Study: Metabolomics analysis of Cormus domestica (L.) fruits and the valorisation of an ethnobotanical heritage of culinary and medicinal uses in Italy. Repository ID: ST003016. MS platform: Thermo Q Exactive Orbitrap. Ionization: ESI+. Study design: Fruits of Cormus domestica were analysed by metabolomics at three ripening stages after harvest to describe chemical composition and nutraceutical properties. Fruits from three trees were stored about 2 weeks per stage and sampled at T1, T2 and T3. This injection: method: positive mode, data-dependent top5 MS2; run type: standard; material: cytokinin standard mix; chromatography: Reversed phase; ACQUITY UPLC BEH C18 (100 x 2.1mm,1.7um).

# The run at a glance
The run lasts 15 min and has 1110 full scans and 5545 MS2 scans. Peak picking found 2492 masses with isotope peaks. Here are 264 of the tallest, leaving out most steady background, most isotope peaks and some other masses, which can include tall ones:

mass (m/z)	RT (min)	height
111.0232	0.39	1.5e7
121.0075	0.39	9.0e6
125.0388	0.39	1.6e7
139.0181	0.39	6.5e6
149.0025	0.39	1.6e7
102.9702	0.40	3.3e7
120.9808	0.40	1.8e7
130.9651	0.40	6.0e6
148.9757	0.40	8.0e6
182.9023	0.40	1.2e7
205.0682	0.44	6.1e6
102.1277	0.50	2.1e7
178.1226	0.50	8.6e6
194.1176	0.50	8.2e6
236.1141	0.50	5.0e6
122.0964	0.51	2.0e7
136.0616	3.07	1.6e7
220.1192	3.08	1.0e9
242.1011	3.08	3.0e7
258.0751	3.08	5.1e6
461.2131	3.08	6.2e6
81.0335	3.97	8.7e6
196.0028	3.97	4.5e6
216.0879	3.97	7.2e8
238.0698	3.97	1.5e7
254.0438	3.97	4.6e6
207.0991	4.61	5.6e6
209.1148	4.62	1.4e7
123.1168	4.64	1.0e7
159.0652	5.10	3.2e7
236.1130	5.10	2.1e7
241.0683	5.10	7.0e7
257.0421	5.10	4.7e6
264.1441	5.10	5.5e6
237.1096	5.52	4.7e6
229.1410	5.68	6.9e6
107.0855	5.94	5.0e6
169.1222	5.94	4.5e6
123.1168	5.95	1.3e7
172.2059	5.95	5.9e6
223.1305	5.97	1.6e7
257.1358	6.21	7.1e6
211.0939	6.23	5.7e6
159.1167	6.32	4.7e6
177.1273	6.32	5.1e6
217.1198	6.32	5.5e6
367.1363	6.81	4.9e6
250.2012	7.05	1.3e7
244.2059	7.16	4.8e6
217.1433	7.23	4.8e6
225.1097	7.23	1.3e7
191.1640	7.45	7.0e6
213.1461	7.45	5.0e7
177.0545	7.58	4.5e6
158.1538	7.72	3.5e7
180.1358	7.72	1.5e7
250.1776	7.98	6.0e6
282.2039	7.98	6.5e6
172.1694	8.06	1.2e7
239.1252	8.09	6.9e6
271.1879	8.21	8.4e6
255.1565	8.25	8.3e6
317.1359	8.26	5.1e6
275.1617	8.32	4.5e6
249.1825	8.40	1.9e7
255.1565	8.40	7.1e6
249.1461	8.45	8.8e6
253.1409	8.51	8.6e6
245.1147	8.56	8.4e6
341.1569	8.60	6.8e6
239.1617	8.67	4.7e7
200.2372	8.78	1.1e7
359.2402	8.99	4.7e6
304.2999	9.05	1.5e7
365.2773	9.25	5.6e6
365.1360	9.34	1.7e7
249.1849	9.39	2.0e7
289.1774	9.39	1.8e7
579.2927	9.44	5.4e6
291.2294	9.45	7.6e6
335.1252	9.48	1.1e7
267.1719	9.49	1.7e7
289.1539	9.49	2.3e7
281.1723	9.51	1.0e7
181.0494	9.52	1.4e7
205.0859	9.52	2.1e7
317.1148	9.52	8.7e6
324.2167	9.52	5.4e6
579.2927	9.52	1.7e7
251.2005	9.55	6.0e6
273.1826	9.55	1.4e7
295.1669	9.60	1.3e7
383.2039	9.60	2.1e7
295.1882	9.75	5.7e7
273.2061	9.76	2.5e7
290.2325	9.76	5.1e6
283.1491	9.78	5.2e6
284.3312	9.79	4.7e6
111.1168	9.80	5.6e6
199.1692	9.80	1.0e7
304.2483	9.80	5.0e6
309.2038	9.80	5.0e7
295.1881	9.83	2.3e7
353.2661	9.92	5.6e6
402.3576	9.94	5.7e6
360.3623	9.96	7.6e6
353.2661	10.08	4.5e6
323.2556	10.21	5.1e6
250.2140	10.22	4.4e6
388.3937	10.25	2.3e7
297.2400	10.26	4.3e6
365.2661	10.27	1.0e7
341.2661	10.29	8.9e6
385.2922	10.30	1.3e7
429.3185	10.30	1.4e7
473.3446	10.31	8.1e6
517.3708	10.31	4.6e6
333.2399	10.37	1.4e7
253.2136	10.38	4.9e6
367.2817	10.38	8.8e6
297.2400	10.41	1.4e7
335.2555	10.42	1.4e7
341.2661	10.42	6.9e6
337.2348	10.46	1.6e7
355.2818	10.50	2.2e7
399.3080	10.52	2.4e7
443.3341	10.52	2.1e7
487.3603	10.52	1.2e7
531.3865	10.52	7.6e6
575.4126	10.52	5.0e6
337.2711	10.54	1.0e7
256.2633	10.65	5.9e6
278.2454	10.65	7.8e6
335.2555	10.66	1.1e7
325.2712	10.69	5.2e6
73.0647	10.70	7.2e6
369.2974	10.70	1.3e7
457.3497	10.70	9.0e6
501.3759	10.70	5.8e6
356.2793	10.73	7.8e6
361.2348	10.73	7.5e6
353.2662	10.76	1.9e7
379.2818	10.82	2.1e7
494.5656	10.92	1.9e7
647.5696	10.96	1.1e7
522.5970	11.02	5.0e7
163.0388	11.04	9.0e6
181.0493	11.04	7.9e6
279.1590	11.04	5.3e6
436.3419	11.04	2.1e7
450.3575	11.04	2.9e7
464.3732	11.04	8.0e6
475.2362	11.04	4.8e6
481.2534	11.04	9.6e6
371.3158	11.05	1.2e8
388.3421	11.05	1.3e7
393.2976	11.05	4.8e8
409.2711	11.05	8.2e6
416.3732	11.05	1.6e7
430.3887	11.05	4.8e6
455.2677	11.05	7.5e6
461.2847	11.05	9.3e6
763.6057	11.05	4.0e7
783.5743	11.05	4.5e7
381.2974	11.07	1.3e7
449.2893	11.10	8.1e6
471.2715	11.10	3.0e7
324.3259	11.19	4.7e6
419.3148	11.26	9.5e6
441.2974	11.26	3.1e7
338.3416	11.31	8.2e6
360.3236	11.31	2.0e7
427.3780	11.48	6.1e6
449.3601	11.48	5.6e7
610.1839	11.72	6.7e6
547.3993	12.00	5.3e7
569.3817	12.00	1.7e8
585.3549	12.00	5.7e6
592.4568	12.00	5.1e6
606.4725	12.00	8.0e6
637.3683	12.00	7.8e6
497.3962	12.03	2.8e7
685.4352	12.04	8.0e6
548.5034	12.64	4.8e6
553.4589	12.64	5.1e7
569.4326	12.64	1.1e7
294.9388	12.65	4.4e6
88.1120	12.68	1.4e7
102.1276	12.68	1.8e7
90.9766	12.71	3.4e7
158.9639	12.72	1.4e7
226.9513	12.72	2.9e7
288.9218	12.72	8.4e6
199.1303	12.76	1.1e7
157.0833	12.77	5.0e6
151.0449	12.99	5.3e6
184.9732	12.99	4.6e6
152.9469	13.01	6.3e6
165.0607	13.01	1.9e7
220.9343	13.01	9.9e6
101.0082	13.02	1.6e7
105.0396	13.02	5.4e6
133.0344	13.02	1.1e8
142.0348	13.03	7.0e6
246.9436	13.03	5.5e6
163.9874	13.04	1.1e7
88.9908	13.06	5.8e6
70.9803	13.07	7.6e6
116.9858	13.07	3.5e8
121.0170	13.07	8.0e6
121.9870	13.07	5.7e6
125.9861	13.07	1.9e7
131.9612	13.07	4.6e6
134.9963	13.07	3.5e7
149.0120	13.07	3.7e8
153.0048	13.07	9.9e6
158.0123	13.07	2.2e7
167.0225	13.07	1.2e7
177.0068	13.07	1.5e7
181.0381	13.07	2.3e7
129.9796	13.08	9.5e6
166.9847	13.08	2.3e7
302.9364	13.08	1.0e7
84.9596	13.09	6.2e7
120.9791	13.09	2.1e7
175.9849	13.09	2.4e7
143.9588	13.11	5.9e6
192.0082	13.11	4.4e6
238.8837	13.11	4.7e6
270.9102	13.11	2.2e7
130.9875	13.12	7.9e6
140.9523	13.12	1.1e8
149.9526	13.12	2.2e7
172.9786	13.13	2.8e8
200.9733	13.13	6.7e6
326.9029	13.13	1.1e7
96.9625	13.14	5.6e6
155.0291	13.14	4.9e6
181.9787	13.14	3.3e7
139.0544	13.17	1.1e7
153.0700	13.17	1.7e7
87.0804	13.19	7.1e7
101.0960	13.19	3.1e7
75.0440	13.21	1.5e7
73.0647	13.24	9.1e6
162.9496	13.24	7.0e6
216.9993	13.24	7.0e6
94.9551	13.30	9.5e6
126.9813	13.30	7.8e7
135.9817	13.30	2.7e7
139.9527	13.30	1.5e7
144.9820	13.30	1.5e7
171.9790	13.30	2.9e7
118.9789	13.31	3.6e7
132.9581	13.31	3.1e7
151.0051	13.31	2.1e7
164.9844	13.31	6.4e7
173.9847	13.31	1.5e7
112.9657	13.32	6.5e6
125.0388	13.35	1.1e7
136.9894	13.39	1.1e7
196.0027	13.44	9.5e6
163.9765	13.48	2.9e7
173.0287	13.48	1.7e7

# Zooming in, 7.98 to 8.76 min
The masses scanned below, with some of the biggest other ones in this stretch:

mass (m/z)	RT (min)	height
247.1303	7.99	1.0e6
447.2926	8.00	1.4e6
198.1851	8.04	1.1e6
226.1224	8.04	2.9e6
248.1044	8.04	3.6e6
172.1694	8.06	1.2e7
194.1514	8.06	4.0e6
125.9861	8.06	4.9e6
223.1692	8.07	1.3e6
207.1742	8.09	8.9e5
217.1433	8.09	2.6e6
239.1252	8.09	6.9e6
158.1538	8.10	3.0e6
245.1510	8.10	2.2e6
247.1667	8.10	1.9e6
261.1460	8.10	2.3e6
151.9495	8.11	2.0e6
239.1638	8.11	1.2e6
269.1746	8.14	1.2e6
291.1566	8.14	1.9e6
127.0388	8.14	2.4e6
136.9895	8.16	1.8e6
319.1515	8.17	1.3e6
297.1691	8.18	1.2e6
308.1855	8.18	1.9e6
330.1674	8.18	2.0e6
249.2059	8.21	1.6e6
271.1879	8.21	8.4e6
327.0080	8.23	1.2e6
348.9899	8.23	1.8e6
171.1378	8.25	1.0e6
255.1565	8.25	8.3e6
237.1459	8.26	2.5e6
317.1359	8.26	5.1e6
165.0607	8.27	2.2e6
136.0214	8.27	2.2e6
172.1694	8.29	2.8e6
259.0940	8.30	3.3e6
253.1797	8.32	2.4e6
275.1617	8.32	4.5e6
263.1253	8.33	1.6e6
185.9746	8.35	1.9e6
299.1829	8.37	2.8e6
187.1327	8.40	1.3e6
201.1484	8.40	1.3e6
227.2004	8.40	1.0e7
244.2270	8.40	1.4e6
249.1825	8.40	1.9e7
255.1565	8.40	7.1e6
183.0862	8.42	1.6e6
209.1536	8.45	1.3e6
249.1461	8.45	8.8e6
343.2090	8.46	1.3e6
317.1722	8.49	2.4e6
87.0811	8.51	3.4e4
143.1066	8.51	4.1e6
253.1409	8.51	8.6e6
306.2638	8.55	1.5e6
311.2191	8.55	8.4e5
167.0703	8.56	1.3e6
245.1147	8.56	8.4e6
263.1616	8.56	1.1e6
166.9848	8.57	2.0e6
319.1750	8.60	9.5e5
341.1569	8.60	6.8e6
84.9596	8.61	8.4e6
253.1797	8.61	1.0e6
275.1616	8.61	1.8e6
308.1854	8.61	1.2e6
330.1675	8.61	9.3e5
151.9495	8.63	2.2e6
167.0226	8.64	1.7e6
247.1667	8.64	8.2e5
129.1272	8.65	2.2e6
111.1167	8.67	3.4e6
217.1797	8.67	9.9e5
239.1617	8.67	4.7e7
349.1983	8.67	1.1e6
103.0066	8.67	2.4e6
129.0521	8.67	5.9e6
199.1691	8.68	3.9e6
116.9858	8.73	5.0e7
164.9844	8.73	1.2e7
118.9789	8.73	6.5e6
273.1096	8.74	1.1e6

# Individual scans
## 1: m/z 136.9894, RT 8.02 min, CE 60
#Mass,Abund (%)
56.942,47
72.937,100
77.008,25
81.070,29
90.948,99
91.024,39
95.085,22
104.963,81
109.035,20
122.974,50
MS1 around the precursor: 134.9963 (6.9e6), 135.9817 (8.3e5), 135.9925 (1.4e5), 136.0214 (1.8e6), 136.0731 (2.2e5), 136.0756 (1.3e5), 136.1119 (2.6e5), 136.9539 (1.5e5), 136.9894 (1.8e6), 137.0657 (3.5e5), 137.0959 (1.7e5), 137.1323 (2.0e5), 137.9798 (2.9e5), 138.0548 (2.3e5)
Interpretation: Reads as inorganic or metal-containing ion. (p = 0.80)

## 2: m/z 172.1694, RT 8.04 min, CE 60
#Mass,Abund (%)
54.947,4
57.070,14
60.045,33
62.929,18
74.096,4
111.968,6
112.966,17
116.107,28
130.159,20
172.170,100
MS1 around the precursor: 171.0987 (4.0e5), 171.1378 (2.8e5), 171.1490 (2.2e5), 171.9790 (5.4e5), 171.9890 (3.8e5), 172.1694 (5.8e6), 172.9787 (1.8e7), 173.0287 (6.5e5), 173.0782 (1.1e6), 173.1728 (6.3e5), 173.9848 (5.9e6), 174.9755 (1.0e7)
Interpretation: Likely formula C10H21NO ([M+H]+, ion C10H22NO+). (p = 0.99). Likely class: Carboxylic acids and derivatives.
Peak formulas, by exact mass: m/z 172.170 C10H22NO+ (precursor); m/z 130.159 C8H20N+ loss of C2H2O; m/z 116.107 C6H14NO+ loss of C4H8; m/z 74.096 C4H12N+ loss of C6H10O; m/z 60.045 C2H6NO+ loss of C8H16; m/z 57.070 C4H9+ loss of C6H13NO
Possible structures for C10H21NO [M+H]+ (probability): N,N-Dibutylacetamide, CCCCN(CCCC)C(C)=O: 0.48; something else: 0.52

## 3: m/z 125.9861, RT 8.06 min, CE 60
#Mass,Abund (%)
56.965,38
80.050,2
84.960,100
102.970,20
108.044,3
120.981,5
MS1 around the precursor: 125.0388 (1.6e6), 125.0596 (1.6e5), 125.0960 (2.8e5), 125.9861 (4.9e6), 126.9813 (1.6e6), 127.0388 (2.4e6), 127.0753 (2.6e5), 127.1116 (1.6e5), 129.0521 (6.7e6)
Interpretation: Probably not a sample metabolite as such: calcium adduct ion, CaC3H4NO2+. (p = 0.65)

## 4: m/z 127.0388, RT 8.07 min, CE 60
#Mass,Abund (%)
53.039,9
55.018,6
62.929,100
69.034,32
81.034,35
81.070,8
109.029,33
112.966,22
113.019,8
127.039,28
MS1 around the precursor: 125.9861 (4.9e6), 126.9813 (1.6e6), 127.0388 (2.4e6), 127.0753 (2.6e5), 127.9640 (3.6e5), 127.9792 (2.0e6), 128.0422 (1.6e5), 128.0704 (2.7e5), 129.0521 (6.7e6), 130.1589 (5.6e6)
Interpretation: The ion is C6H7O3+. The spectrum may be mixed.

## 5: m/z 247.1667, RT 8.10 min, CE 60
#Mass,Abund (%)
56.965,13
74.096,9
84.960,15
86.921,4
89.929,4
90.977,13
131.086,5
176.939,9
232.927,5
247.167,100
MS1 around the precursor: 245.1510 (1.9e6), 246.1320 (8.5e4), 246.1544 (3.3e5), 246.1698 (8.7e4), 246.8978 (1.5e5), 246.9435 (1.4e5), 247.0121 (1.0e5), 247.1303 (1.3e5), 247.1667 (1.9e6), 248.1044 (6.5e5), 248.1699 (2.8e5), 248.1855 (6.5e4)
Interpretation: Unassigned.

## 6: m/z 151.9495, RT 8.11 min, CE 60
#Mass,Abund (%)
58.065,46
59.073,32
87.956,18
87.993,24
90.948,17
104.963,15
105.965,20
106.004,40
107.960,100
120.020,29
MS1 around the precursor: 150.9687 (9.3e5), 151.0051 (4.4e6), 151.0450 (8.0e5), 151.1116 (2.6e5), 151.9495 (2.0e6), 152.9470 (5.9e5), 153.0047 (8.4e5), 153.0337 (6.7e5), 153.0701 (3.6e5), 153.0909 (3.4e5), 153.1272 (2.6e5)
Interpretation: Neutral losses: CO2 to 107.960.

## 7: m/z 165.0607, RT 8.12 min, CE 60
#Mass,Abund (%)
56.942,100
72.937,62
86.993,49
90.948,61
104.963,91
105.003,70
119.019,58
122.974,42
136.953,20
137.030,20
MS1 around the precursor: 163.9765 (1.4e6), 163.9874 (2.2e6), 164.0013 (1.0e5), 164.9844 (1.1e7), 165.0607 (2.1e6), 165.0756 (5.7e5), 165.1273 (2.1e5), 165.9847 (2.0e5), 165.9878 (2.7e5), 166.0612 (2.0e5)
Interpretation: Probably not a sample metabolite as such: magnesium adduct ion, MgC4H13O5+. A better scan would help confirm this. (p = 0.81) The spectrum may be mixed.

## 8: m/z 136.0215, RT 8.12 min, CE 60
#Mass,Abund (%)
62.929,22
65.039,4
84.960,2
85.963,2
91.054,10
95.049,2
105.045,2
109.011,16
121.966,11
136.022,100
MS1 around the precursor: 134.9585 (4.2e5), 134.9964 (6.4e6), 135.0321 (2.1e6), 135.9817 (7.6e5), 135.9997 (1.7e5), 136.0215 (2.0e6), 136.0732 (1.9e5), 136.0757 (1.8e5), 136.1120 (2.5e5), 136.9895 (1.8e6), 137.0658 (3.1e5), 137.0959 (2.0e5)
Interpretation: Ion formula probably C7H6NS+. The spectrum may be mixed.

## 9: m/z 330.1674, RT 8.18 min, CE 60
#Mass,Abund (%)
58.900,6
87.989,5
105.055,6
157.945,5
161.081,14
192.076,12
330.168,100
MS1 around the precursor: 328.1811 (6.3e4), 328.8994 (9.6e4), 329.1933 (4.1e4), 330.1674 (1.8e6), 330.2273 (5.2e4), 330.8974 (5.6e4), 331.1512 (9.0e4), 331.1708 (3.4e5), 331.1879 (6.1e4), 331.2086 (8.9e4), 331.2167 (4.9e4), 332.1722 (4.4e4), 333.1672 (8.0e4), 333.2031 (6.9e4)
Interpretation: The ion is C17H25NNaO4+. (p = 0.95).
Peak formulas, by exact mass: m/z 330.168 C17H25NNaO4+ (precursor); m/z 161.081 C7H13O4+ loss of C10H12NNa; m/z 105.055 C4H9O3+

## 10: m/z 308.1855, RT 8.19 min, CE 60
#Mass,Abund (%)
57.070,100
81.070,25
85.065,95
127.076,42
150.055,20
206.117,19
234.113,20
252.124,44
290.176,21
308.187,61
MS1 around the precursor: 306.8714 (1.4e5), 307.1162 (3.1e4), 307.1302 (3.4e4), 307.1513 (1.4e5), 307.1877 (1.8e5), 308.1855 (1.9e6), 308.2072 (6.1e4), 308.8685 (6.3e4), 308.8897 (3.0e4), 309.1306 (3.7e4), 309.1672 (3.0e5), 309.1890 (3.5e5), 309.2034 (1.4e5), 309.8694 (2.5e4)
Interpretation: Likely formula C17H25NO4 ([M+H]+, ion C17H26NO4+). (p = 0.94).
Peak formulas, by exact mass: m/z 308.187 C17H26NO4+ (precursor); m/z 290.176 C17H24NO3+ loss of H2O; m/z 252.124 C13H18NO4+ loss of C4H8; m/z 234.113 C13H16NO3+ loss of C4H10O; m/z 206.117 C12H16NO2+ loss of C5H10O2; m/z 150.055 C8H8NO2+ loss of C9H18O2; m/z 127.076 C7H11O2+ loss of C10H15NO2; m/z 85.065 C5H9O+; m/z 81.070 C6H9+; m/z 57.070 C4H9+

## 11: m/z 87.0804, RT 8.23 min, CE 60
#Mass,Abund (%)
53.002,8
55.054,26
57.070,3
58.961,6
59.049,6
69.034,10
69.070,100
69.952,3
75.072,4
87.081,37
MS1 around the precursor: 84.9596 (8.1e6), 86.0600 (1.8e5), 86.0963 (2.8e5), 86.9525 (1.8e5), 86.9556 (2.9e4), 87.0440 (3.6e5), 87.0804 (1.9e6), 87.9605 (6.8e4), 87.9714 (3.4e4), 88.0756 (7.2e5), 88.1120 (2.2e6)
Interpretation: Likely formula C5H10O ([M+H]+, ion C5H11O+). A better scan would help confirm this. (p = 0.92).
Peak formulas, by exact mass: m/z 87.081 C5H11O+ (precursor); m/z 69.070 C5H9+ loss of H2O; m/z 59.049 C3H7O+ loss of C2H4; m/z 55.054 C4H7+ loss of CH4O
Possible structures for C5H10O [M+H]+ (probability): Cyclopentanol, OC1CCCC1: 0.23; 2-Methyltetrahydrofuran, CC1CCCO1: 0.05; Isoprenol, C=C(C)CCO: 0.04; Tetrahydropyran, C1CCOCC1: 0.03; something else: 0.65

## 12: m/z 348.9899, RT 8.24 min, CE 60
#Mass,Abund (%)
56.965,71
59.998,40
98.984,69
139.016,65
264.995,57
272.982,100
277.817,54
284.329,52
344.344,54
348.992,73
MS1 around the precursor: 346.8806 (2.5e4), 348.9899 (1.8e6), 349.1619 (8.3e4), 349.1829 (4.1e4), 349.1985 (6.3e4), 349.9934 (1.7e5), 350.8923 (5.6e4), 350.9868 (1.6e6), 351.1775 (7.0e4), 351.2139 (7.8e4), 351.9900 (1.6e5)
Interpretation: Tentatively Tris(1-chloro-2-propyl)phosphate, CC(CCl)OP(=O)(OC(C)CCl)OC(C)CCl (C9H18Cl3O4P, [M+Na]+).

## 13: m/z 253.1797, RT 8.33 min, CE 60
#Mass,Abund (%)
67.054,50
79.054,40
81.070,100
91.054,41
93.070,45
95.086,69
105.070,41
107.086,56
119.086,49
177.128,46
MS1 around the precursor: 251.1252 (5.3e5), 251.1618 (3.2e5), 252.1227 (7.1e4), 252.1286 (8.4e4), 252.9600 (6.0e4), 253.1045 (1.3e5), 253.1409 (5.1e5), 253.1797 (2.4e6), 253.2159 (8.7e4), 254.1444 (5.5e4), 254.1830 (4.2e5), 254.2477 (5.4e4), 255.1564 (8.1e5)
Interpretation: Likely formula C15H24O3 ([M+H]+, ion C15H25O3+). (p = 0.71).
Peak formulas, by exact mass: m/z 177.128 C12H17O+ loss of C3H8O2; m/z 119.086 C9H11+ loss of C6H14O3; m/z 107.086 C8H11+ loss of C7H14O3; m/z 105.070 C8H9+ loss of C7H16O3; m/z 95.086 C7H11+ loss of C8H14O3; m/z 93.070 C7H9+ loss of C8H16O3; m/z 91.054 C7H7+ loss of C8H18O3; m/z 81.070 C6H9+ loss of C9H16O3; m/z 79.054 C6H7+ loss of C9H18O3; m/z 67.054 C5H7+ loss of C10H18O3

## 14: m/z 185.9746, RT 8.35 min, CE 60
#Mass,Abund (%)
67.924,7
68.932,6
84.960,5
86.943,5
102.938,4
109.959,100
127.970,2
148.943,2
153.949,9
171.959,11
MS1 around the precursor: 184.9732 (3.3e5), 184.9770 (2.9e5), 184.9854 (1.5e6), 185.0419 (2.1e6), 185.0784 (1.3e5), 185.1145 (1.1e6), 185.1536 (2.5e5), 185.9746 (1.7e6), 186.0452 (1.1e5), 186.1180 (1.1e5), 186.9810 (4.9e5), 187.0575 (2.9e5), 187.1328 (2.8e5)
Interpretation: Reads as inorganic or metal-containing ion. (p = 0.80)

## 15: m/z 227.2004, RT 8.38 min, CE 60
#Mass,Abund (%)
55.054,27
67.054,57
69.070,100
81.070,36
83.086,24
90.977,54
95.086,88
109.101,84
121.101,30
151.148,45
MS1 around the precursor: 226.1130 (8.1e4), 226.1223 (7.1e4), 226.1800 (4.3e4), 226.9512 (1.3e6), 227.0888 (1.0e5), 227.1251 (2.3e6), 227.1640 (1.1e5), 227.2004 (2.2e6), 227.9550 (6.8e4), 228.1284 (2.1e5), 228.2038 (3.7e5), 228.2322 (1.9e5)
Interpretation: Likely formula C14H26O2 ([M+H]+, ion C14H27O2+). (p = 0.94).
Peak formulas, by exact mass: m/z 151.148 C11H19+ loss of C3H8O2; m/z 121.101 C9H13+; m/z 109.101 C8H13+ loss of C6H14O2; m/z 95.086 C7H11+ loss of C7H16O2; m/z 83.086 C6H11+ loss of C8H16O2; m/z 81.070 C6H9+ loss of C8H18O2; m/z 69.070 C5H9+ loss of C9H18O2; m/z 67.054 C5H7+ loss of C9H20O2; m/z 55.054 C4H7+ loss of C10H20O2

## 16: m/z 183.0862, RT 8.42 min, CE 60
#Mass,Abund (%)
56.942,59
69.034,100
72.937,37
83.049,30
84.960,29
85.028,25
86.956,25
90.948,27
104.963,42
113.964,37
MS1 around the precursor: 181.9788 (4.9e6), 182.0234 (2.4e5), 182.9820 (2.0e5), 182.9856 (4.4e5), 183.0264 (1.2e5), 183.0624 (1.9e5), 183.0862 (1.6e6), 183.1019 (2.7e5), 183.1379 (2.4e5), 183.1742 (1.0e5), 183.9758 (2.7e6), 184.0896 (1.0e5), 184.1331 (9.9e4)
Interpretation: Tentatively Mannitol, OCC(O)C(O)C(O)C(O)CO or a related isomer (C6H14O6, [M+H]+). Much of the strong signal is not assigned to this ion. The spectrum may be mixed.

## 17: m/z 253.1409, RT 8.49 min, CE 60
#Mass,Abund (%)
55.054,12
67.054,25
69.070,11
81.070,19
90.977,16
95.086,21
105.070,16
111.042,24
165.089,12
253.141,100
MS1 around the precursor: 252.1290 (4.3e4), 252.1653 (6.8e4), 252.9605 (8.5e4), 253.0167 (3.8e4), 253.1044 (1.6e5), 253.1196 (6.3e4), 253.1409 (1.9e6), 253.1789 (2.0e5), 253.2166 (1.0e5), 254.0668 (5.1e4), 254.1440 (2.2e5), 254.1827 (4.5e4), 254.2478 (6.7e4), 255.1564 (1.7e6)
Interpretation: Likely formula C12H22O4 ([M+Na]+, ion C12H22NaO4+). (p = 0.92).
Peak formulas, by exact mass: m/z 253.141 C12H22NaO4+ (precursor); m/z 165.089 C8H14NaO2+ loss of C4H8O2; m/z 111.042 C4H8NaO2+ loss of C8H14O2; m/z 105.070 C8H9+; m/z 95.086 C7H11+ loss of C5H11NaO4; m/z 81.070 C6H9+ loss of C6H13NaO4; m/z 69.070 C5H9+ loss of C7H13NaO4; m/z 67.054 C5H7+ loss of C7H15NaO4; m/z 55.054 C4H7+ loss of C8H15NaO4

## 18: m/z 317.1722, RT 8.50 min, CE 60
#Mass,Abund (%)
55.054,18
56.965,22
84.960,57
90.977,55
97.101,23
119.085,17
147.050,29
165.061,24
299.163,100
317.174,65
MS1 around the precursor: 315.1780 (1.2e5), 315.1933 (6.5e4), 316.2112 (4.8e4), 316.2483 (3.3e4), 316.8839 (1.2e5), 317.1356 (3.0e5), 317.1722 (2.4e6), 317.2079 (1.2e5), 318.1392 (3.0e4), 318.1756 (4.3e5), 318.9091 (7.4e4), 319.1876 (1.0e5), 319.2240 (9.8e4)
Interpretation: Neutral losses: H2O to 299.163.

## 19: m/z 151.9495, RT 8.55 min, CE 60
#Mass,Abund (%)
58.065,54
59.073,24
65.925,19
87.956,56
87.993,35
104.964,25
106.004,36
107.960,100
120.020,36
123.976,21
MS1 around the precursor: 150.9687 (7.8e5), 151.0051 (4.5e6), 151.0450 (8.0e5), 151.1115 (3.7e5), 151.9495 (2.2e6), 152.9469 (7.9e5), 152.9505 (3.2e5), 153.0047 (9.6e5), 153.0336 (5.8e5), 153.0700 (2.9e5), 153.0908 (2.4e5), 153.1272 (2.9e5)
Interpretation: Neutral losses: CO2 to 107.960.

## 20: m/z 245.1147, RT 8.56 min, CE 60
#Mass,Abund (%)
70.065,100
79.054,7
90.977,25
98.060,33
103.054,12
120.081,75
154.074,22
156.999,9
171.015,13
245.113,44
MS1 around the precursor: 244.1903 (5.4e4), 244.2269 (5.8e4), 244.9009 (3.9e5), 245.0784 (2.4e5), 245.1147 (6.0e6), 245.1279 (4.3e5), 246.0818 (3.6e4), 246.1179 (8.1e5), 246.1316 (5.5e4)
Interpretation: No annotation.

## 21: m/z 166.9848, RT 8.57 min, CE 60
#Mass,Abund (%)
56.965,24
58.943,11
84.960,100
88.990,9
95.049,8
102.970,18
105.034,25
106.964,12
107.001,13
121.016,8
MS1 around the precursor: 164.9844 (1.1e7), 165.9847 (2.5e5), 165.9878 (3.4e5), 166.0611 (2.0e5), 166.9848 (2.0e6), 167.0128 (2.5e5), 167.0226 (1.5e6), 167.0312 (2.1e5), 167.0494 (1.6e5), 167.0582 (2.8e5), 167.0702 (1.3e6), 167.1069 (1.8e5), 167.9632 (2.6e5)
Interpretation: Reads as inorganic or metal-containing ion. (p = 0.80) The spectrum may be mixed.

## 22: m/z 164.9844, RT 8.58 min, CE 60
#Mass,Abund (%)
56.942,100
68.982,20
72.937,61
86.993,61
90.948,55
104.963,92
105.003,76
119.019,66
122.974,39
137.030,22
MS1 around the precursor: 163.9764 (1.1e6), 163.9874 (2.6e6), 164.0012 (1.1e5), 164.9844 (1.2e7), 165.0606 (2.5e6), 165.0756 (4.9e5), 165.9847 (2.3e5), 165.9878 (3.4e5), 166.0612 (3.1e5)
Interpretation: Reads as inorganic or metal-containing ion. (p = 0.80)

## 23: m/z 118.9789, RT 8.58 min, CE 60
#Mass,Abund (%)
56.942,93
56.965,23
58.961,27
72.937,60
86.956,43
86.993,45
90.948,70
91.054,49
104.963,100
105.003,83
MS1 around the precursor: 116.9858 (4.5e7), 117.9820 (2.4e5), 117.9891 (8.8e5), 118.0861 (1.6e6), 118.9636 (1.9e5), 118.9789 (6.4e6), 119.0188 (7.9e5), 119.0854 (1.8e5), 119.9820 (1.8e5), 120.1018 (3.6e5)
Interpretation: Neutral losses: C2H4 to 90.948, C2H6O to 72.937.

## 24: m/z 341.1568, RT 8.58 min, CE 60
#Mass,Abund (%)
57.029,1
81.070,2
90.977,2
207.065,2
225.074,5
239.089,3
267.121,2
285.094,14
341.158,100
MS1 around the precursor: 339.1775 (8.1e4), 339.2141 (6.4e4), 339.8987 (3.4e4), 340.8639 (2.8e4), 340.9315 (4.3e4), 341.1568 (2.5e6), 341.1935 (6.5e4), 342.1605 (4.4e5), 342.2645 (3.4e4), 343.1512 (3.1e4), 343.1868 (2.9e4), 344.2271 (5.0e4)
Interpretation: Likely formula C15H26O7 ([M+Na]+, ion C15H26NaO7+). (p = 0.97).
Peak formulas, by exact mass: m/z 341.158 C15H26NaO7+ (precursor); m/z 285.094 C11H18NaO7+ loss of C4H8; m/z 267.121 C12H20NaO5+ loss of C3H6O2; m/z 239.089 C10H16NaO5+ loss of C5H10O2; m/z 225.074 C9H14NaO5+ loss of C6H12O2; m/z 81.070 C6H9+

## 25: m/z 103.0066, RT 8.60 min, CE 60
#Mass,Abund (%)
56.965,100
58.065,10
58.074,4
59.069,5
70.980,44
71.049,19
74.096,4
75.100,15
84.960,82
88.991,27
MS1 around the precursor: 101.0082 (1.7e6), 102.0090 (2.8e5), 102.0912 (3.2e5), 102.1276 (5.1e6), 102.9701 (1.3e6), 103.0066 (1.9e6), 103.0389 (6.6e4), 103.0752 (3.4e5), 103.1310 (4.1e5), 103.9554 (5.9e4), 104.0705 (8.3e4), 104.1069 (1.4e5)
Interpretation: Reads as inorganic or metal-containing ion. (p = 0.80) The spectrum may be mixed.

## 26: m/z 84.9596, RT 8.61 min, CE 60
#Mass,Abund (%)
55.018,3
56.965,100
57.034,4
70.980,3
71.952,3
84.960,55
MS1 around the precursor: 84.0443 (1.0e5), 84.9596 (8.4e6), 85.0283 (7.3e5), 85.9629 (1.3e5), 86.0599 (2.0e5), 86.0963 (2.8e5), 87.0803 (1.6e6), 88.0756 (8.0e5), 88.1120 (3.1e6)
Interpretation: Reads as inorganic or metal-containing ion. (p = 0.80)

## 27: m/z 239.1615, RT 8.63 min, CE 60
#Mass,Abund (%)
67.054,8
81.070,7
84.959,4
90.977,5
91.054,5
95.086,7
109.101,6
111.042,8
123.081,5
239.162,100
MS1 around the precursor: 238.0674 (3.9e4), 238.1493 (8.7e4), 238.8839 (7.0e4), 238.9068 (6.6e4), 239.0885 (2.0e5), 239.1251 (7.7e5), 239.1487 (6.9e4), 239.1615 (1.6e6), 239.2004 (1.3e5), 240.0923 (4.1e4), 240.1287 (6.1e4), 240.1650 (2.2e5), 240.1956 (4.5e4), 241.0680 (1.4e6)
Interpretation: Likely formula C12H24O3 ([M+Na]+, ion C12H24NaO3+). (p = 0.74).
Peak formulas, by exact mass: m/z 239.162 C12H24NaO3+ (precursor); m/z 123.081 C8H11O+; m/z 111.042 C4H8NaO2+ loss of C8H16O; m/z 109.101 C8H13+; m/z 95.086 C7H11+; m/z 91.054 C7H7+; m/z 81.070 C6H9+; m/z 67.054 C5H7+

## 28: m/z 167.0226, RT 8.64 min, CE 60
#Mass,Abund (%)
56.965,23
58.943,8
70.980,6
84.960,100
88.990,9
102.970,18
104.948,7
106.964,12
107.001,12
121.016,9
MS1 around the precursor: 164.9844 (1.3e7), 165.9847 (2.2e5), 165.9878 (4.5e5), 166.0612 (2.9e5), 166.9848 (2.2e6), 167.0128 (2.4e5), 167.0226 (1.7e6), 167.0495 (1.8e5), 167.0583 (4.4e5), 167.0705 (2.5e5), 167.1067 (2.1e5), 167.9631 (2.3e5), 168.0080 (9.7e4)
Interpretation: Reads as inorganic or metal-containing ion. (p = 0.80) The spectrum may be mixed.

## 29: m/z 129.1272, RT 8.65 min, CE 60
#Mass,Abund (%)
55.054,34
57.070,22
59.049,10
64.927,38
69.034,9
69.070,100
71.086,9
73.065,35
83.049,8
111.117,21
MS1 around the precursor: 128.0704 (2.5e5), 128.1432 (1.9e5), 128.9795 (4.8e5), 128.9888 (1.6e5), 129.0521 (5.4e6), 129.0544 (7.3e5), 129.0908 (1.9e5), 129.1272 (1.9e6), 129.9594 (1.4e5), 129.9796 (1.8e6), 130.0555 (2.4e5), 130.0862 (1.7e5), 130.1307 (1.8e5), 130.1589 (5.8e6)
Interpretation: Likely formula C8H16O ([M+H]+, ion C8H17O+). (p = 0.88) The spectrum may be mixed.
Peak formulas, by exact mass: m/z 111.117 C8H15+ loss of H2O; m/z 73.065 C4H9O+ loss of C4H8; m/z 71.086 C5H11+ loss of C3H6O; m/z 69.070 C5H9+ loss of C3H8O; m/z 59.049 C3H7O+ loss of C5H10; m/z 57.070 C4H9+ loss of C4H8O; m/z 55.054 C4H7+ loss of C4H10O

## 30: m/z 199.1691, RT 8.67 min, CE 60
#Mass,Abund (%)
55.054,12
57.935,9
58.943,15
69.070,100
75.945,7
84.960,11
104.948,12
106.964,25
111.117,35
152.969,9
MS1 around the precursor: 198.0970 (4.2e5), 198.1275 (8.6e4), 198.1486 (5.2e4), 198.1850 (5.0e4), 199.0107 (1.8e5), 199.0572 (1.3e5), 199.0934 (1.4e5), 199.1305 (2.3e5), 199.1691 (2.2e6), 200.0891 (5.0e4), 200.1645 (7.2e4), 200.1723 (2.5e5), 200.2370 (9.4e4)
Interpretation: The ion is C12H23O2+. (p = 1.00).
Peak formulas, by exact mass: m/z 111.117 C8H15+ loss of C4H8O2; m/z 69.070 C5H9+ loss of C7H14O2; m/z 55.054 C4H7+ loss of C8H16O2

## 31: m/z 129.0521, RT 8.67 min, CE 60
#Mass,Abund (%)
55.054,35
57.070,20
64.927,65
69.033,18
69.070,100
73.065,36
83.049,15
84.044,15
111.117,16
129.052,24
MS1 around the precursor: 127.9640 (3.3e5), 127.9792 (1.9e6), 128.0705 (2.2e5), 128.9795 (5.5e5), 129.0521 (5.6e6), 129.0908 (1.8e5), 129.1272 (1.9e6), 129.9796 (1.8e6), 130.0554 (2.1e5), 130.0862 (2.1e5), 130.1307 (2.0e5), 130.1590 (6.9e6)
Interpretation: Likely formula C4H10O3 ([M+Na]+, ion C4H10NaO3+). Much of the strong signal is not assigned to this ion.

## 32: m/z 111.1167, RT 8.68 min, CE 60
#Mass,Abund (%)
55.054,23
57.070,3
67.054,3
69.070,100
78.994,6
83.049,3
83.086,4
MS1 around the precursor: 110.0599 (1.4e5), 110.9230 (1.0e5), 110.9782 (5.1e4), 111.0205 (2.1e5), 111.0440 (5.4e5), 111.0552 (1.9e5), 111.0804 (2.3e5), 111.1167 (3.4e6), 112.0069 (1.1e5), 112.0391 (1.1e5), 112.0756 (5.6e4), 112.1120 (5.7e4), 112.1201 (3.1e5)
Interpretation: Appears at about the same time as scan 29, and together they fit one molecule, C8H16O, as [M+H]+ there and [M+H-H2O]+ here. The ion is then C8H15+.
Peak formulas, by exact mass: m/z 83.086 C6H11+ loss of C2H4; m/z 69.070 C5H9+ loss of C3H6; m/z 55.054 C4H7+ loss of C4H8

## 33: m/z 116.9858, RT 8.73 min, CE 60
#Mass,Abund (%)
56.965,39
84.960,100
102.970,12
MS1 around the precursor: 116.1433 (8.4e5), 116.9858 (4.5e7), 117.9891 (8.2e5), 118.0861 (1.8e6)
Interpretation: Reads as inorganic or metal-containing ion. (p = 0.80)

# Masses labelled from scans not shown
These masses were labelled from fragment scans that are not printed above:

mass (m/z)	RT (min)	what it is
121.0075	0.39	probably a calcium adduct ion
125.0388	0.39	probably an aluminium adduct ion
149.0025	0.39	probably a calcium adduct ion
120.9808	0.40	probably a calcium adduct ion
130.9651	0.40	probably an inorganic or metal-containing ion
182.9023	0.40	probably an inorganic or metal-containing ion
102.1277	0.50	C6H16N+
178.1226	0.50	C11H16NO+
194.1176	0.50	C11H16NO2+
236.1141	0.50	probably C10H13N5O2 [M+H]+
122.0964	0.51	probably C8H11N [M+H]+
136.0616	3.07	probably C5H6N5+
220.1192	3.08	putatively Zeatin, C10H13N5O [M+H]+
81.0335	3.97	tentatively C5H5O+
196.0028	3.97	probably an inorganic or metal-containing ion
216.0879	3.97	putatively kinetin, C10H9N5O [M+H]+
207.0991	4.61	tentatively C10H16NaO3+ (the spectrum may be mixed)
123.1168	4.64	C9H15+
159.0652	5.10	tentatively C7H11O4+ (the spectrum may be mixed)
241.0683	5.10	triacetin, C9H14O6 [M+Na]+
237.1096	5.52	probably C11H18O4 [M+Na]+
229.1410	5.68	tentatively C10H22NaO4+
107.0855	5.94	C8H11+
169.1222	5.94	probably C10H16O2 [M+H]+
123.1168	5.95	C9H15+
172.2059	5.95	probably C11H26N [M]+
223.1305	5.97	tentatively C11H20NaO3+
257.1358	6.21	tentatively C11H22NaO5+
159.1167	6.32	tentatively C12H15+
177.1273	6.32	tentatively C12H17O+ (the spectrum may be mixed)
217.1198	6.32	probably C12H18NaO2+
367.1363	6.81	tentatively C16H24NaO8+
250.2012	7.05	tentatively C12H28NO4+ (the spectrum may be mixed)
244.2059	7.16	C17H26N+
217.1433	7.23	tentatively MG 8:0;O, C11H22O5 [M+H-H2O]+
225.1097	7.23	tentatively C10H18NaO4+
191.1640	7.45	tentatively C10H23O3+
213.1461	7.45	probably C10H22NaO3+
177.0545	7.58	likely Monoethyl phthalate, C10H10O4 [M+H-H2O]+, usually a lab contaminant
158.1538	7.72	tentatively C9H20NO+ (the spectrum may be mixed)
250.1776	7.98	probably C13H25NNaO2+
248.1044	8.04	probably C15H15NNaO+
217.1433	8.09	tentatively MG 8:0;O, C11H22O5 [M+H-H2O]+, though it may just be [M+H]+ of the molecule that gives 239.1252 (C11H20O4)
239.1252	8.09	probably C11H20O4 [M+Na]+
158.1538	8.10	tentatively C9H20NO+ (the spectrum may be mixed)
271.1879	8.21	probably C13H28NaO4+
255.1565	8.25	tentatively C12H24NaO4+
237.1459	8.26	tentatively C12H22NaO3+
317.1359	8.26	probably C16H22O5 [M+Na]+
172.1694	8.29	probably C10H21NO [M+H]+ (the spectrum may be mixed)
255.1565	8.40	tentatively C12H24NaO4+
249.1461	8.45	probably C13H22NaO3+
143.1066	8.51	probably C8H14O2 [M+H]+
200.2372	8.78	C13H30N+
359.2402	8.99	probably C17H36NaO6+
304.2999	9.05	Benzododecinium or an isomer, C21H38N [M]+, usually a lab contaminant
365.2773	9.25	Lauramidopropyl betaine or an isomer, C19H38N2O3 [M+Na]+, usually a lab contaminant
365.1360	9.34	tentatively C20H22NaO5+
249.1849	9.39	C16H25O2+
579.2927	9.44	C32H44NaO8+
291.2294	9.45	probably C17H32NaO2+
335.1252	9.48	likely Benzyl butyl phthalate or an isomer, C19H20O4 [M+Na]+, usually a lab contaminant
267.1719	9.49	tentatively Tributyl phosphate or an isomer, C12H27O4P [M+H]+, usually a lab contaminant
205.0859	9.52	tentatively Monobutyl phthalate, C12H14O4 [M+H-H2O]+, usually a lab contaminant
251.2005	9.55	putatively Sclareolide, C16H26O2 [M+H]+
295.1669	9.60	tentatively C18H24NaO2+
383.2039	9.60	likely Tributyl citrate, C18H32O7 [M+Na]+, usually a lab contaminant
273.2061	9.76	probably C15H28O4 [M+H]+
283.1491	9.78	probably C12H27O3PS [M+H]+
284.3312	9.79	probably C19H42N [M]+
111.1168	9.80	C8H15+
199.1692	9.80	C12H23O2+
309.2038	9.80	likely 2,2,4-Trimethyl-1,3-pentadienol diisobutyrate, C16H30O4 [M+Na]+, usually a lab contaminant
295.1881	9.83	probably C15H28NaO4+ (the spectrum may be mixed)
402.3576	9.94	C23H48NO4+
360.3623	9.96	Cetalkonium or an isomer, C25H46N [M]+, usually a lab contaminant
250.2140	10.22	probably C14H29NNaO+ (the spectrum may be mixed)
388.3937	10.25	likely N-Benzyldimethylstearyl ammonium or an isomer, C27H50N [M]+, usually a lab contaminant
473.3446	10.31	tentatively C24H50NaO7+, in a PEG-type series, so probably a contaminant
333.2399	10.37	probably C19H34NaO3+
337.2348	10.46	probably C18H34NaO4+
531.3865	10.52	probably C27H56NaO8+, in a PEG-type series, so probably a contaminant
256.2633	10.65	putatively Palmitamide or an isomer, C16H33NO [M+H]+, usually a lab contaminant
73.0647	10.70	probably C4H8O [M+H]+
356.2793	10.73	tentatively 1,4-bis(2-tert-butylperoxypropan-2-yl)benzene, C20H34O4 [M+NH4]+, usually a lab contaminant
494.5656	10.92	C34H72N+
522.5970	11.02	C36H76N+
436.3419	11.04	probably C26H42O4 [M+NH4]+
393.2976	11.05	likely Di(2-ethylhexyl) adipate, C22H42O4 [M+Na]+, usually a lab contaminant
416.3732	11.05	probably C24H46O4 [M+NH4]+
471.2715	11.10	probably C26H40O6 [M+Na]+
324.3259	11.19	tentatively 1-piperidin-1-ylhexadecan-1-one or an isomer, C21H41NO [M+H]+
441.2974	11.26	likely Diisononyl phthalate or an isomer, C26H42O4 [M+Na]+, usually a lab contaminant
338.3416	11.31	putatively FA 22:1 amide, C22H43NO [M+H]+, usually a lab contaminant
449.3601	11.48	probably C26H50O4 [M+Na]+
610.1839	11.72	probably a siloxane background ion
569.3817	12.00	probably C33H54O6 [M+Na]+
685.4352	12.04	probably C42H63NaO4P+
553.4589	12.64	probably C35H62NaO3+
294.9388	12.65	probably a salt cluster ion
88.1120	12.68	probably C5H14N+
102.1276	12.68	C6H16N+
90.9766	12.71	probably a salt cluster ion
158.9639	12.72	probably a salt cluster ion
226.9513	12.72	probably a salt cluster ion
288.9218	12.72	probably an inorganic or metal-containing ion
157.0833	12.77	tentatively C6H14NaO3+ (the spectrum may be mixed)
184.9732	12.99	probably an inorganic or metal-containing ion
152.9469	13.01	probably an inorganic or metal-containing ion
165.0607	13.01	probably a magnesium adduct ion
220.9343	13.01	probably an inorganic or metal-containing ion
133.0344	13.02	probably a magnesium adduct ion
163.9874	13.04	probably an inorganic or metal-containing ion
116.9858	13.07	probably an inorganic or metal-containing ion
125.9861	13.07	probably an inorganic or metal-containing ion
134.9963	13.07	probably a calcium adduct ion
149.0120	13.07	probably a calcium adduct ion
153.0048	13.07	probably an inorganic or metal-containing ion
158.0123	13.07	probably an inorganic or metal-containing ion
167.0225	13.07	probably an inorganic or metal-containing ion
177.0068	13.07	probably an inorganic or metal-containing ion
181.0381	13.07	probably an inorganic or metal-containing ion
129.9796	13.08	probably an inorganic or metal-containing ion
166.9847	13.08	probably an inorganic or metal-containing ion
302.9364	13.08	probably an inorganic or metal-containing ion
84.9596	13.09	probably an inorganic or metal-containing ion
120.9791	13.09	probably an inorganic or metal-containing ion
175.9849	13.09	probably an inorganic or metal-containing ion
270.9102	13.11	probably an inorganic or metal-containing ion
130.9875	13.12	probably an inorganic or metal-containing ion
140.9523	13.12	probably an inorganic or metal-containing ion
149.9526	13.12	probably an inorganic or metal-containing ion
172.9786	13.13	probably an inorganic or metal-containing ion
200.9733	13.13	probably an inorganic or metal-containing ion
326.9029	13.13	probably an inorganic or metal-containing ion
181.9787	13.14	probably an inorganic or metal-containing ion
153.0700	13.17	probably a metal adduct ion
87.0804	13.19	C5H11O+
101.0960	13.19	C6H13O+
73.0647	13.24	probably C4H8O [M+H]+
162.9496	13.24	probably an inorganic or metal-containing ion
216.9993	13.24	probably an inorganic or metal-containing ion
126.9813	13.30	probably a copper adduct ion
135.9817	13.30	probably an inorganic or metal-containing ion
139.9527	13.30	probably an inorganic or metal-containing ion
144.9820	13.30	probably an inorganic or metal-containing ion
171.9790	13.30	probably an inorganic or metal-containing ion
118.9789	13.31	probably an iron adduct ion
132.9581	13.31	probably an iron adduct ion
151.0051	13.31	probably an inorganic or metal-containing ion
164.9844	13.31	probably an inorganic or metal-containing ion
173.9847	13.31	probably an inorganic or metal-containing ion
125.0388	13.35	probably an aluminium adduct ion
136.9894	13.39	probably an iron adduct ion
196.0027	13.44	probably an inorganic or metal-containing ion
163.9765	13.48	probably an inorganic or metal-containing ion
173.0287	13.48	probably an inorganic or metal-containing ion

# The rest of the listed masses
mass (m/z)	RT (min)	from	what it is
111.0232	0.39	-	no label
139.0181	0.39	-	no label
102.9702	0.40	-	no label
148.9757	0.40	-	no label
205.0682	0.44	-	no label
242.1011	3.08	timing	probably [M+Na]+ of the molecule that gives 220.1192 (putatively Zeatin)
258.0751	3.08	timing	probably [M+K]+ of the molecule that gives 220.1192 (putatively Zeatin)
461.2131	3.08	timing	probably [2M+Na]+ of the molecule that gives 220.1192 (putatively Zeatin)
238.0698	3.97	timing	probably [M+Na]+ of the molecule that gives 216.0879 (putatively kinetin)
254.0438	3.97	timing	probably [M+K]+ of the molecule that gives 216.0879 (putatively kinetin)
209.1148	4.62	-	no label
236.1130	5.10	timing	probably [M+NH4]+ of the molecule that gives 241.0683 (triacetin)
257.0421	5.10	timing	probably [M+K]+ of the molecule that gives 241.0683 (triacetin)
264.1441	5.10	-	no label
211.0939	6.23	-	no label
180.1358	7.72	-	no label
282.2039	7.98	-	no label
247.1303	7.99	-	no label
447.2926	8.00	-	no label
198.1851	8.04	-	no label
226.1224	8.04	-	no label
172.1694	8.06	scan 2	probably C10H21NO [M+H]+
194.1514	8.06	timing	probably [M+Na]+ of the molecule that gives 172.1694 (C10H21NO)
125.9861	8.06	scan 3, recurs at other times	probably a calcium adduct ion (perhaps background, or a peak's tail)
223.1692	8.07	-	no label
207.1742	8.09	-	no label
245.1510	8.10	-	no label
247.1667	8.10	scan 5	no label
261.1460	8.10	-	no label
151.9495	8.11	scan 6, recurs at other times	no label (perhaps background, or a peak's tail)
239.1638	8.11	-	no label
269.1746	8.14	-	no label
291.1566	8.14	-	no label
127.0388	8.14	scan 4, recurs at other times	probably C6H7O3+ (the spectrum may be mixed) (perhaps background, or a peak's tail)
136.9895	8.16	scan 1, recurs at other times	probably an inorganic or metal-containing ion (perhaps background, or a peak's tail)
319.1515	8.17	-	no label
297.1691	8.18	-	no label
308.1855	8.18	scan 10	probably C17H25NO4 [M+H]+
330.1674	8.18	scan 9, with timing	probably [M+Na]+ of the molecule that gives 308.1855 (C17H25NO4)
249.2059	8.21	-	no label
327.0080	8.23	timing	probably [M+H]+ of the molecule that gives 348.9899 (tentatively Tris(1-chloro-2-propyl)phosphate), usually a lab contaminant
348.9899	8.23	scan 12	tentatively Tris(1-chloro-2-propyl)phosphate, C9H18Cl3O4P [M+Na]+, usually a lab contaminant
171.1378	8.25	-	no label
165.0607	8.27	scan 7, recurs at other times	probably a magnesium adduct ion (perhaps background, or a peak's tail)
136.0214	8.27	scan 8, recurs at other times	tentatively C7H6NS+ (the spectrum may be mixed) (perhaps background, or a peak's tail)
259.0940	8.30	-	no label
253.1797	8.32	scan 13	probably C15H24O3 [M+H]+
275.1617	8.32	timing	probably [M+Na]+ of the molecule that gives 253.1797 (C15H24O3)
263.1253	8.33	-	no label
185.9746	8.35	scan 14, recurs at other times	probably an inorganic or metal-containing ion (perhaps background, or a peak's tail)
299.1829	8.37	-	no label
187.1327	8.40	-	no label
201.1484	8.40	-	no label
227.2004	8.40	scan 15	probably C14H26O2 [M+H]+
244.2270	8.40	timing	probably [M+NH4]+ of the molecule that gives 227.2004 (C14H26O2)
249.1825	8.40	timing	probably [M+Na]+ of the molecule that gives 227.2004 (C14H26O2)
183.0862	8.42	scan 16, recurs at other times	tentatively Mannitol or an isomer, C6H14O6 [M+H]+ (the spectrum may be mixed) (perhaps background, or a peak's tail)
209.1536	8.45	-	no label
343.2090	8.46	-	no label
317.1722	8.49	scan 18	no label
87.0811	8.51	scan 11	probably C5H10O [M+H]+
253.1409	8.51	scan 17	probably C12H22O4 [M+Na]+
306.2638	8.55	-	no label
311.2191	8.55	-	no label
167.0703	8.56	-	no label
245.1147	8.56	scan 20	no label
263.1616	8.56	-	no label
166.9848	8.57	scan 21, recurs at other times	probably an inorganic or metal-containing ion (perhaps background, or a peak's tail)
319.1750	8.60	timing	probably [M+H]+ of the molecule that gives 341.1569 (C15H26O7)
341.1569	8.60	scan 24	probably C15H26O7 [M+Na]+
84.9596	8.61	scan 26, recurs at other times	probably an inorganic or metal-containing ion (perhaps background, or a peak's tail)
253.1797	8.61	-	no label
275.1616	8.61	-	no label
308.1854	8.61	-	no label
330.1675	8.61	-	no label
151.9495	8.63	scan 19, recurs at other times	no label (perhaps background, or a peak's tail)
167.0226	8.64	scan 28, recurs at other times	probably an inorganic or metal-containing ion (perhaps background, or a peak's tail)
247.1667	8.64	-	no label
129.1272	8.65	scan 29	probably C8H16O [M+H]+ (the spectrum may be mixed)
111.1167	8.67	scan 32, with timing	probably [M+H-H2O]+ of the molecule that gives 129.1272 (C8H16O)
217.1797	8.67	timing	probably [M+H]+ of the molecule that gives 239.1617 (C12H24O3)
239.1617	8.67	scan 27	probably C12H24O3 [M+Na]+
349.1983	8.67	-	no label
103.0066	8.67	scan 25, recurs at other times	probably an inorganic or metal-containing ion (perhaps background, or a peak's tail)
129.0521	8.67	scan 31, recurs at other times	probably C4H10O3 [M+Na]+ (the spectrum may be mixed) (perhaps background, or a peak's tail)
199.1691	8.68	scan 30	C12H23O2+
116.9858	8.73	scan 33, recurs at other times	probably an inorganic or metal-containing ion (perhaps background, or a peak's tail)
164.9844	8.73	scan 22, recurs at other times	probably an inorganic or metal-containing ion (perhaps background, or a peak's tail)
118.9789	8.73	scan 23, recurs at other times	no label (perhaps background, or a peak's tail)
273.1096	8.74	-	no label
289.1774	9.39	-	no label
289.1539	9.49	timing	probably [M+Na]+ of the molecule that gives 267.1719 (tentatively Tributyl phosphate or an isomer), usually a lab contaminant
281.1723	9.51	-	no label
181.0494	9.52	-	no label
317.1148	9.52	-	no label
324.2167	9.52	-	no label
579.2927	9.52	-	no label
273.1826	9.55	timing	probably [M+Na]+ of the molecule that gives 251.2005 (putatively Sclareolide)
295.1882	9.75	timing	probably [M+Na]+ of the molecule that gives 273.2061 (C15H28O4)
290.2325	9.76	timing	probably [M+NH4]+ of the molecule that gives 273.2061 (C15H28O4)
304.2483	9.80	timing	probably [M+NH4]+ of the molecule that gives 309.2038 (C16H30O4), usually a lab contaminant
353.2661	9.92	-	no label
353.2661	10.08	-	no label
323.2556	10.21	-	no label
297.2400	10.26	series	likely an ethoxylated polymer, in a series 44.026 Da apart in neutral mass
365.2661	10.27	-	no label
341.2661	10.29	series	likely an ethoxylated polymer, in a series 44.026 Da apart in neutral mass
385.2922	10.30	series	likely an ethoxylated polymer, in a series 44.026 Da apart in neutral mass
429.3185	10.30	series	likely an ethoxylated polymer, in a series 44.026 Da apart in neutral mass
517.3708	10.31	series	likely an ethoxylated polymer, in a series 44.026 Da apart in neutral mass
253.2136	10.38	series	likely an ethoxylated polymer, in a series 44.026 Da apart in neutral mass
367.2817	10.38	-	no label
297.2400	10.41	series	likely an ethoxylated polymer, in a series 44.026 Da apart in neutral mass
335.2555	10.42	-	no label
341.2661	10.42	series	likely an ethoxylated polymer, in a series 44.026 Da apart in neutral mass
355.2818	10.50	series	likely an ethoxylated polymer, in a series 44.026 Da apart in neutral mass
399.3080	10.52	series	likely an ethoxylated polymer, in a series 44.026 Da apart in neutral mass
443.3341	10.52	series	likely an ethoxylated polymer, in a series 44.026 Da apart in neutral mass
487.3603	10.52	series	likely an ethoxylated polymer, in a series 44.026 Da apart in neutral mass
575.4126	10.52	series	likely an ethoxylated polymer, in a series 44.026 Da apart in neutral mass
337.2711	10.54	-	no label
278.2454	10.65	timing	probably [M+Na]+ of the molecule that gives 256.2633 (putatively Palmitamide or an isomer), usually a lab contaminant
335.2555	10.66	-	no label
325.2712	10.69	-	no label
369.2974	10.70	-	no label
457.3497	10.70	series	likely an ethoxylated polymer, in a series 44.026 Da apart in neutral mass
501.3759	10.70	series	likely an ethoxylated polymer, in a series 44.026 Da apart in neutral mass
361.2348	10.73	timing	probably [M+Na]+ of the molecule that gives 356.2793 (C20H34O4), usually a lab contaminant
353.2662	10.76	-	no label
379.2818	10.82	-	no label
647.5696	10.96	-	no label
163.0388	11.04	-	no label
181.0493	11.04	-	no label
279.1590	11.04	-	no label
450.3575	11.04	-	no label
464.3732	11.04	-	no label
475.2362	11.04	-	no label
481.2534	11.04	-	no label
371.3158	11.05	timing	probably [M+H]+ of the molecule that gives 393.2976 (likely Di(2-ethylhexyl) adipate), usually a lab contaminant
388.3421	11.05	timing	probably [M+NH4]+ of the molecule that gives 393.2976 (likely Di(2-ethylhexyl) adipate), usually a lab contaminant
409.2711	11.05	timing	probably [M+K]+ of the molecule that gives 393.2976 (likely Di(2-ethylhexyl) adipate), usually a lab contaminant
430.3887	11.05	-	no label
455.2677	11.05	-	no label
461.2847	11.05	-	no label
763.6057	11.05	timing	probably [2M+Na]+ of the molecule that gives 393.2976 (likely Di(2-ethylhexyl) adipate), usually a lab contaminant
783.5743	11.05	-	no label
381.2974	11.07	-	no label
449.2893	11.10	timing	probably [M+H]+ of the molecule that gives 471.2715 (C26H40O6)
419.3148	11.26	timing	probably [M+H]+ of the molecule that gives 441.2974 (likely Diisononyl phthalate or an isomer), usually a lab contaminant
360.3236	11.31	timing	probably [M+Na]+ of the molecule that gives 338.3416 (putatively FA 22:1 amide), usually a lab contaminant
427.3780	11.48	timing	probably [M+H]+ of the molecule that gives 449.3601 (C26H50O4)
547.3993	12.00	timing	probably [M+H]+ of the molecule that gives 569.3817 (C33H54O6)
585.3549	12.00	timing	probably [M+K]+ of the molecule that gives 569.3817 (C33H54O6)
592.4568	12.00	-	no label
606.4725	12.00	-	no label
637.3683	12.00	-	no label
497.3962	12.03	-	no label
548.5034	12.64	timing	probably [M+NH4]+ of the molecule that gives 553.4589 (C35H62O3)
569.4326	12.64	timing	probably [M+K]+ of the molecule that gives 553.4589 (C35H62O3)
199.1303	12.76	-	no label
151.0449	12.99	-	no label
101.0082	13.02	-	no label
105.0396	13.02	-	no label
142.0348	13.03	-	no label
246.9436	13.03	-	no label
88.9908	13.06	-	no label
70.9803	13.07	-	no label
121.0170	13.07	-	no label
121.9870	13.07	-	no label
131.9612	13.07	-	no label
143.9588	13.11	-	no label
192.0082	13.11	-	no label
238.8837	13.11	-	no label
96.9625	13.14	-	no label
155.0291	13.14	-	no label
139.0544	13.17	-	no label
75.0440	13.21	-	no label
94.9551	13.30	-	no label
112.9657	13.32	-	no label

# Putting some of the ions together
- At 3.08 min, 4 masses probably come from one molecule, putatively Zeatin (C10H13N5O): 220.1192 [M+H]+, 242.1011 [M+Na]+, 258.0751 [M+K]+ and 461.2131 [2M+Na]+.
- At 3.97 min, 3 masses probably come from one molecule, putatively kinetin (C10H9N5O): 216.0879 [M+H]+, 238.0698 [M+Na]+ and 254.0438 [M+K]+.
- At 5.10 min, 3 masses probably come from one molecule, triacetin (C9H14O6): 241.0683 [M+Na]+, 236.1130 [M+NH4]+ and 257.0421 [M+K]+.
- At 8.06 min, 2 masses probably come from one molecule, C10H21NO: 172.1694 [M+H]+ and 194.1514 [M+Na]+.
- At 8.18 min, 2 masses probably come from one molecule, C17H25NO4: 308.1855 [M+H]+ and 330.1674 [M+Na]+.
- At 8.23 min, 2 masses probably come from one molecule, tentatively Tris(1-chloro-2-propyl)phosphate (C9H18Cl3O4P), usually a lab contaminant: 348.9899 [M+Na]+ and 327.0080 [M+H]+.
- At 8.32 min, 2 masses probably come from one molecule, C15H24O3: 253.1797 [M+H]+ and 275.1617 [M+Na]+.
- At 8.40 min, 3 masses probably come from one molecule, C14H26O2: 227.2004 [M+H]+, 249.1825 [M+Na]+ and 244.2270 [M+NH4]+.
- At 8.60 min, 2 masses probably come from one molecule, C15H26O7: 341.1569 [M+Na]+ and 319.1750 [M+H]+.
- At 8.65 min, 2 masses probably come from one molecule, C8H16O: 129.1272 [M+H]+ and 111.1167 [M+H-H2O]+.
- At 8.67 min, 2 masses probably come from one molecule, C12H24O3: 239.1617 [M+Na]+ and 217.1797 [M+H]+.
- At 9.49 min, 2 masses probably come from one molecule, tentatively Tributyl phosphate or an isomer (C12H27O4P), usually a lab contaminant: 267.1719 [M+H]+ and 289.1539 [M+Na]+.
- At 9.55 min, 2 masses probably come from one molecule, putatively Sclareolide (C16H26O2): 251.2005 [M+H]+ and 273.1826 [M+Na]+.
- At 9.76 min, 3 masses probably come from one molecule, C15H28O4: 273.2061 [M+H]+, 295.1882 [M+Na]+ and 290.2325 [M+NH4]+.
- At 9.80 min, 2 masses probably come from one molecule, likely 2,2,4-Trimethyl-1,3-pentadienol diisobutyrate (C16H30O4), usually a lab contaminant: 309.2038 [M+Na]+ and 304.2483 [M+NH4]+.
- At 10.65 min, 2 masses probably come from one molecule, putatively Palmitamide or an isomer (C16H33NO), usually a lab contaminant: 256.2633 [M+H]+ and 278.2454 [M+Na]+.
- At 10.73 min, 2 masses probably come from one molecule, tentatively 1,4-bis(2-tert-butylperoxypropan-2-yl)benzene (C20H34O4), usually a lab contaminant: 356.2793 [M+NH4]+ and 361.2348 [M+Na]+.
- At 11.05 min, 5 masses probably come from one molecule, likely Di(2-ethylhexyl) adipate (C22H42O4), usually a lab contaminant: 393.2976 [M+Na]+, 371.3158 [M+H]+, 388.3421 [M+NH4]+, 409.2711 [M+K]+ and 763.6057 [2M+Na]+.
- At 11.10 min, 2 masses probably come from one molecule, C26H40O6: 471.2715 [M+Na]+ and 449.2893 [M+H]+.
- At 11.26 min, 2 masses probably come from one molecule, likely Diisononyl phthalate or an isomer (C26H42O4), usually a lab contaminant: 441.2974 [M+Na]+ and 419.3148 [M+H]+.
- At 11.31 min, 2 masses probably come from one molecule, putatively FA 22:1 amide (C22H43NO), usually a lab contaminant: 338.3416 [M+H]+ and 360.3236 [M+Na]+.
- At 11.48 min, 2 masses probably come from one molecule, C26H50O4: 449.3601 [M+Na]+ and 427.3780 [M+H]+.
- At 12.00 min, 3 masses probably come from one molecule, C33H54O6: 569.3817 [M+Na]+, 547.3993 [M+H]+ and 585.3549 [M+K]+.
- At 12.64 min, 3 masses probably come from one molecule, C35H62O3: 553.4589 [M+Na]+, 548.5034 [M+NH4]+ and 569.4326 [M+K]+.